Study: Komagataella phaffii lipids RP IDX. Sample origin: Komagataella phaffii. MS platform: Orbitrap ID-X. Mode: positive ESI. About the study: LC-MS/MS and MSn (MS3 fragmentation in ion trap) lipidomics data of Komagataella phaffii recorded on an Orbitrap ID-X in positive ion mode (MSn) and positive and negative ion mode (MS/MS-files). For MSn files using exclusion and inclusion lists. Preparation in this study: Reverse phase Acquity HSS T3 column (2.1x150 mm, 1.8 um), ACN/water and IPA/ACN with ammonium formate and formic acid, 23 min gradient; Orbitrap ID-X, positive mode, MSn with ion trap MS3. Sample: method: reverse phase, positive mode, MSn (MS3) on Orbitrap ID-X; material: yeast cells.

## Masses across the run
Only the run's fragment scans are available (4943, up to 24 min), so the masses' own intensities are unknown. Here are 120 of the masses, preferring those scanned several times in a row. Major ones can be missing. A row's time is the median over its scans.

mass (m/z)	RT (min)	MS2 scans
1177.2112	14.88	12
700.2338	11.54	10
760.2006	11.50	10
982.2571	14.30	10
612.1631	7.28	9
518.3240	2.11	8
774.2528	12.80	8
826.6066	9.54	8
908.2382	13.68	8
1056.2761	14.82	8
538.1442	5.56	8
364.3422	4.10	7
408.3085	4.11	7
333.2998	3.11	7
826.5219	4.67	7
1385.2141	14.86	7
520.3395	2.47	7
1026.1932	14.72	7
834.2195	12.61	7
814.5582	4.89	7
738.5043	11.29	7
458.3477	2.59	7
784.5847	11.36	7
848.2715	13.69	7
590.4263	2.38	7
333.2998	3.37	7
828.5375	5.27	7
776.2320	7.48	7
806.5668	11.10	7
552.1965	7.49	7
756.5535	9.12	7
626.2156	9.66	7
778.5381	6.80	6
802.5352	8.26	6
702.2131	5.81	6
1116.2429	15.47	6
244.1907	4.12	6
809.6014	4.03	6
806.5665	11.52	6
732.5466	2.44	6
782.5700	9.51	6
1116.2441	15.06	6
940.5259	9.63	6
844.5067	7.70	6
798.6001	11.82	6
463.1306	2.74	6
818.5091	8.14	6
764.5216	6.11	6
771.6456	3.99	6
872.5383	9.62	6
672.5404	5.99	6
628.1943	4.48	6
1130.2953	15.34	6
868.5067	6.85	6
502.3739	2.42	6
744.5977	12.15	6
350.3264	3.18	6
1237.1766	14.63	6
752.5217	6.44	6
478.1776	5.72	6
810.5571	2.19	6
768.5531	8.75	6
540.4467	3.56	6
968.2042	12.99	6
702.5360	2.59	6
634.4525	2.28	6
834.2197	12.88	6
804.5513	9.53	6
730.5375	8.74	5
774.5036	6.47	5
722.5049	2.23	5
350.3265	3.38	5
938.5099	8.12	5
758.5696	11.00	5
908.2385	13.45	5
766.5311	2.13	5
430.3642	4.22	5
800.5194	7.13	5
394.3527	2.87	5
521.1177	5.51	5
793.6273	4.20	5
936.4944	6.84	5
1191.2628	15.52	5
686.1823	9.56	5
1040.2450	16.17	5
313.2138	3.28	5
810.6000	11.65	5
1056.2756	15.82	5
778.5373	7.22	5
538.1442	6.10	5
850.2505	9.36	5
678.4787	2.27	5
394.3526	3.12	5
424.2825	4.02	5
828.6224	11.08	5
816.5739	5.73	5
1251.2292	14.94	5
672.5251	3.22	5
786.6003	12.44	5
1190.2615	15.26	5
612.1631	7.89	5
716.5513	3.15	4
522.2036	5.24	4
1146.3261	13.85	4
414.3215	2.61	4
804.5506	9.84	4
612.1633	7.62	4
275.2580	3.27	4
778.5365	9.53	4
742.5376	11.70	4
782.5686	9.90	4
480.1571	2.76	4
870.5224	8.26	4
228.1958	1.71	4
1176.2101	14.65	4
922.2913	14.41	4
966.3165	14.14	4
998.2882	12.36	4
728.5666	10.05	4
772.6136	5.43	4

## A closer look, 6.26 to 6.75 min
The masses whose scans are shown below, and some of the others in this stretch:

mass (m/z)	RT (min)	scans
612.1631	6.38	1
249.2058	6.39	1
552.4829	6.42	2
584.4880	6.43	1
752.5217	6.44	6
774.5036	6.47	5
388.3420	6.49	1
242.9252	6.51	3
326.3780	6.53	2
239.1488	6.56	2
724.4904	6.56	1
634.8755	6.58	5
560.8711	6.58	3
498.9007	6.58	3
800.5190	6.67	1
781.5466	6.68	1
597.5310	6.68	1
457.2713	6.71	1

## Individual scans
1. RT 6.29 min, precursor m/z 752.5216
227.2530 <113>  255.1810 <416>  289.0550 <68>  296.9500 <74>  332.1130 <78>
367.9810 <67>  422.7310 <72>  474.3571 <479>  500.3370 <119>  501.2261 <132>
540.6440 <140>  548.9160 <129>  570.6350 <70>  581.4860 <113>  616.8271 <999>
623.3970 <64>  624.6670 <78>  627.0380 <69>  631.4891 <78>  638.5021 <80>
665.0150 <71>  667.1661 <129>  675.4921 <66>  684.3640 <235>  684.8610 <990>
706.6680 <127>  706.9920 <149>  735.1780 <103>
Tentative composition C42H75NO8P+. This ion alone may not settle the call. Much of the strong signal is not assigned to this ion.

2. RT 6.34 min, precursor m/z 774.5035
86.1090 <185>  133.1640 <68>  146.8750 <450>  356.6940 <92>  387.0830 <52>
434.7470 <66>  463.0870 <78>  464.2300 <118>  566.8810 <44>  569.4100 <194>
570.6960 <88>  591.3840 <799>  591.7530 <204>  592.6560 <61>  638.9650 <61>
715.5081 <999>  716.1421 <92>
Tentative composition C42H74NNaO8P+. A better scan would help confirm this.

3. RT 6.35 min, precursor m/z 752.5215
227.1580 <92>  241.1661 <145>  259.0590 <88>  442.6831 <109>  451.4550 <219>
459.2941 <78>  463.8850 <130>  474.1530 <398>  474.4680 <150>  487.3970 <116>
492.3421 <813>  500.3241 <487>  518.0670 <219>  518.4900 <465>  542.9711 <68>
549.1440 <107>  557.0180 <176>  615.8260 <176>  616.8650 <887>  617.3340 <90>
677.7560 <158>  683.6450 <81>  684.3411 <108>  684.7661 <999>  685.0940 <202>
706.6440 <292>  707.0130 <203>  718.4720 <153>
Tentative composition C42H75NO8P+. This ion alone may not settle the call. Much of the strong signal is not assigned to this ion.

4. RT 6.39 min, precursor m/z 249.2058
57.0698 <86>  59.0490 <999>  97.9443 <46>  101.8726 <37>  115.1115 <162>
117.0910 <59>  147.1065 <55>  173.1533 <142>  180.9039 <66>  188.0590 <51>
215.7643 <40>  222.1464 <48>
Ion C13H29O4+, likely [M+H]+ of C13H28O4; structure open.
Possible structures for C13H28O4 [M+H]+ (probability): Tri(propylene glycol) butyl ether, CCCCOCC(C)OCC(C)OCC(C)O: 0.11; 2-[2-(2-butoxypropoxy)propoxy]propan-1-ol, CCCCOC(C)COC(C)COC(C)CO: 0.04; 3-[3-(3-butoxypropoxy)propoxy]propan-1-ol, CCCCOCCCOCCCOCCCO: 0.03; not listed: 0.82
Peaks: 57.0698 C4H9+; 59.0490 C3H7O+; 115.1115 C7H15O+; 117.0910 C6H13O2+; 173.1533 C10H21O2+ loss of C3H8O2

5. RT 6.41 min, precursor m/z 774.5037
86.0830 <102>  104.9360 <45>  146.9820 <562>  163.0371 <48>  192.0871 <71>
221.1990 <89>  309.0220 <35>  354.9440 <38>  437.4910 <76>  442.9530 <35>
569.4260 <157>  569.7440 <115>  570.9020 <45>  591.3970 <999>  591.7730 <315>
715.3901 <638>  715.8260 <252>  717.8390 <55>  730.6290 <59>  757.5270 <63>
Likely the lipid PC 34:5 (C42H74NO8P, [M+Na]+). A better scan would help confirm this.
Peaks: 146.9820 C2H5NaO4P+; 163.0371 C7H8NaO3+; 192.0871 C7H14NO5+; 591.3970 C29H61NaO8P+

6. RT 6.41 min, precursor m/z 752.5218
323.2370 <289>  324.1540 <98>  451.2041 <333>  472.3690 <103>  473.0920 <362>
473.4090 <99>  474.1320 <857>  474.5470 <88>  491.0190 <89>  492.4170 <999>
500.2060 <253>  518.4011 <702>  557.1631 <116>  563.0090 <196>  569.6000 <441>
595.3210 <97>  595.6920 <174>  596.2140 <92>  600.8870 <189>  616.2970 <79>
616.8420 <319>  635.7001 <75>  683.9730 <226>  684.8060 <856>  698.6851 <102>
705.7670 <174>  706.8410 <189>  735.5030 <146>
Elutes with scan 5, and together they fit one molecule, C42H74NO8P, as [M+Na]+ there and [M+H]+ here. That would make the ion C42H75NO8P+.

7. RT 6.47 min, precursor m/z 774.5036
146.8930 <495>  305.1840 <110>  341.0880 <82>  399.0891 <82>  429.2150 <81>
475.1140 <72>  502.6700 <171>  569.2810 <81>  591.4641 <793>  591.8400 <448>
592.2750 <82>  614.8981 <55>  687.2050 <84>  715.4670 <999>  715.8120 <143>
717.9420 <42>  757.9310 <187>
Likely the lipid PC 34:5 (C42H74NO8P, [M+Na]+). A better scan would help confirm this.
Peaks: 305.1840 C13H31NaO4P+; 429.2150 C23H35NaO4P+

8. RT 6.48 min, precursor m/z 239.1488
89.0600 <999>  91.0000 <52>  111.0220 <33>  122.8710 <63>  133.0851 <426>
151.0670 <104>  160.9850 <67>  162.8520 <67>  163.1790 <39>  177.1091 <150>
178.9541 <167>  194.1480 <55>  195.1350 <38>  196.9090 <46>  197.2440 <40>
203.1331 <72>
Tentatively pentaethylene glycol, OCCOCCOCCOCCOCCO (C10H22O6, [M+H]+).
Possible structures for C10H22O6 [M+H]+ (probability): pentaethylene glycol, OCCOCCOCCOCCOCCO: 0.54; not listed: 0.46
Peaks: 89.0600 C4H9O2+; 133.0851 C6H13O3+

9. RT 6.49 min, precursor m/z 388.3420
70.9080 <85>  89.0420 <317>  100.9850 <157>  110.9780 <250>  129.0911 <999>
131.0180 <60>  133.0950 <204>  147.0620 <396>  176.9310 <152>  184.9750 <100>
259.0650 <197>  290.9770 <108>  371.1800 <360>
Tentative composition C22H46NO4+. Much of the strong signal is not assigned to this ion.

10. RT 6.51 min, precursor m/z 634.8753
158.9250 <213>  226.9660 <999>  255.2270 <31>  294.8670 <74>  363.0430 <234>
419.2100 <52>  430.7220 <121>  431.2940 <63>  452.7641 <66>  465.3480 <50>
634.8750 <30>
Likely salt cluster ion.

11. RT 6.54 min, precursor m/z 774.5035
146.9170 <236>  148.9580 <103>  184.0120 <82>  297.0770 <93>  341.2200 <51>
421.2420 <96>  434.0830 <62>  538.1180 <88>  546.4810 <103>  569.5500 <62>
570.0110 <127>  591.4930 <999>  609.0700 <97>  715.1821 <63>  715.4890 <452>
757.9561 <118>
Likely the lipid PC 34:5 (C42H74NO8P, [M+Na]+). A better scan would help confirm this.
Peaks: 341.2200 C17H35NaO3P+; 591.4930 C35H68NaO5+; 715.4890 C40H71NNaO6P+•

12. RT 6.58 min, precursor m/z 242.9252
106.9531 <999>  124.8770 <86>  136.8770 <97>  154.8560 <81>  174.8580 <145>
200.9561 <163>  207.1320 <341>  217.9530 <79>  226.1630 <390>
Likely inorganic or metal-containing ion.

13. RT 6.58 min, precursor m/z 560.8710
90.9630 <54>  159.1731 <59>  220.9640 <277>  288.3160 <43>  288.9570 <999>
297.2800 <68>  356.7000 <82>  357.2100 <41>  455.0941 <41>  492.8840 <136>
Likely inorganic or metal-containing ion.

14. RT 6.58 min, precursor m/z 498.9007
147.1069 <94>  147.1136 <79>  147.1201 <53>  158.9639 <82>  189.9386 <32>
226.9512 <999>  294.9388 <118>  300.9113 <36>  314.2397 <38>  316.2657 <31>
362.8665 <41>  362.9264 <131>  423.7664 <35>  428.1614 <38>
Likely salt cluster ion.

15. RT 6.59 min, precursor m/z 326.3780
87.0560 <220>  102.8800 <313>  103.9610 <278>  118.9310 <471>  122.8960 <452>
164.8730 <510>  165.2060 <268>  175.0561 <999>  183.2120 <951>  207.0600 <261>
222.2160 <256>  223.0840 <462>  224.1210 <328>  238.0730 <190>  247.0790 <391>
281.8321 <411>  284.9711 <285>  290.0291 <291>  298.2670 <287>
Tentative composition C22H48N+. A better scan would help confirm this.

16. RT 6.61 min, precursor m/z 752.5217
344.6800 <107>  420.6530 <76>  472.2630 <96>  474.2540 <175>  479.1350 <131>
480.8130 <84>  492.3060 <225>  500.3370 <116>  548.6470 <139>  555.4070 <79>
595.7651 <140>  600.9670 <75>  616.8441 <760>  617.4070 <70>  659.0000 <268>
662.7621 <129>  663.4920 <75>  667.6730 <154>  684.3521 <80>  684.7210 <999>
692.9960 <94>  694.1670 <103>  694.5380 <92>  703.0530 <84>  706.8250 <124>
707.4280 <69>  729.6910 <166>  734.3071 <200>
Comes out with scan 5, and together they fit one molecule, C42H74NO8P, as [M+Na]+ there and [M+H]+ here. The ion is then C42H75NO8P+.

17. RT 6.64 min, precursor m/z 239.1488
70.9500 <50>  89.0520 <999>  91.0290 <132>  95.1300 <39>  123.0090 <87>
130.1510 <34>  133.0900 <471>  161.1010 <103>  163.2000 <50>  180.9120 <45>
Composition C10H23O6+; not identified further. A better scan would help confirm this. Much of the strong signal is not assigned to this ion.

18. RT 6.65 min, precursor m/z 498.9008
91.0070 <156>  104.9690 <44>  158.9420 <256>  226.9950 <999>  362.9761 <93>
Likely salt cluster ion. A better scan would help confirm this.

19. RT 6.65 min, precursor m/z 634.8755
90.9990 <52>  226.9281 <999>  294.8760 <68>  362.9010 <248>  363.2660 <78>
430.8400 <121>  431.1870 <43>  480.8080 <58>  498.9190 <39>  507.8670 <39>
Likely salt cluster ion.

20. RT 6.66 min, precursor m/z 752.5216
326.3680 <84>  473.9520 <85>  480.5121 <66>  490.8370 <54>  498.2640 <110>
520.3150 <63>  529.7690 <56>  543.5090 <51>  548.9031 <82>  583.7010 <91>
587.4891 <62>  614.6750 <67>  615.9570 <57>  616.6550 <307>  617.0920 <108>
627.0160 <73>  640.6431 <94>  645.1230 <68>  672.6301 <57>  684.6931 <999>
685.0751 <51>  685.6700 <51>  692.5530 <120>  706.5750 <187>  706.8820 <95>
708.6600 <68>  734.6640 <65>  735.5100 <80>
This mass peaks at the same time as that of scan 5, and together they fit one molecule, C42H74NO8P, as [M+Na]+ there and [M+H]+ here. The ion is then C42H75NO8P+.

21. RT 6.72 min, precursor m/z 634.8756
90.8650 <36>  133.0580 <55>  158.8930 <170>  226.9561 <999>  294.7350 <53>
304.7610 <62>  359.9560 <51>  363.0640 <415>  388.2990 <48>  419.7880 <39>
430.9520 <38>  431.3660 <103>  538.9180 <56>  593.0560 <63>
Likely salt cluster ion.

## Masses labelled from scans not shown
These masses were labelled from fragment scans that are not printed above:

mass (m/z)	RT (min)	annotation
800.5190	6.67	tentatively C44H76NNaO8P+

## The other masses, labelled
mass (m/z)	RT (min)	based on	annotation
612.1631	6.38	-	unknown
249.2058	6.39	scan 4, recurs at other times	probably C13H28O4 [M+H]+ (perhaps background, or a peak's tail)
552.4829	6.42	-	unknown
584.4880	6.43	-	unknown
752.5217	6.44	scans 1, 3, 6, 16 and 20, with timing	probably [M+H]+ of the molecule that gives 774.5036 (likely PC 34:5)
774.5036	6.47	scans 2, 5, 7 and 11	likely PC 34:5, C42H74NO8P [M+Na]+
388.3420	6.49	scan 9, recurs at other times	tentatively C22H46NO4+ (the spectrum may be mixed) (perhaps background, or a peak's tail)
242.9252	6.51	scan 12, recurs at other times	probably an inorganic or metal-containing ion (perhaps background, or a peak's tail)
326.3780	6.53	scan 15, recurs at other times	tentatively C22H48N+ (perhaps background, or a peak's tail)
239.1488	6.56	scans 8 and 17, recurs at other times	tentatively pentaethylene glycol, C10H22O6 [M+H]+, usually a lab contaminant (perhaps background, or a peak's tail)
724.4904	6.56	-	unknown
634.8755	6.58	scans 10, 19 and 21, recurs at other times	probably a salt cluster ion (perhaps background, or a peak's tail)
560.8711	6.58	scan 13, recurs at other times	probably an inorganic or metal-containing ion (perhaps background, or a peak's tail)
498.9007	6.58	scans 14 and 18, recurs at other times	probably a salt cluster ion (perhaps background, or a peak's tail)
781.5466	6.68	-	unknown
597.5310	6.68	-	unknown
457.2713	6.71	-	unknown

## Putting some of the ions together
- At 6.47 min, 2 masses probably come from one molecule, likely PC 34:5 (C42H74NO8P): 774.5036 [M+Na]+ and 752.5217 [M+H]+.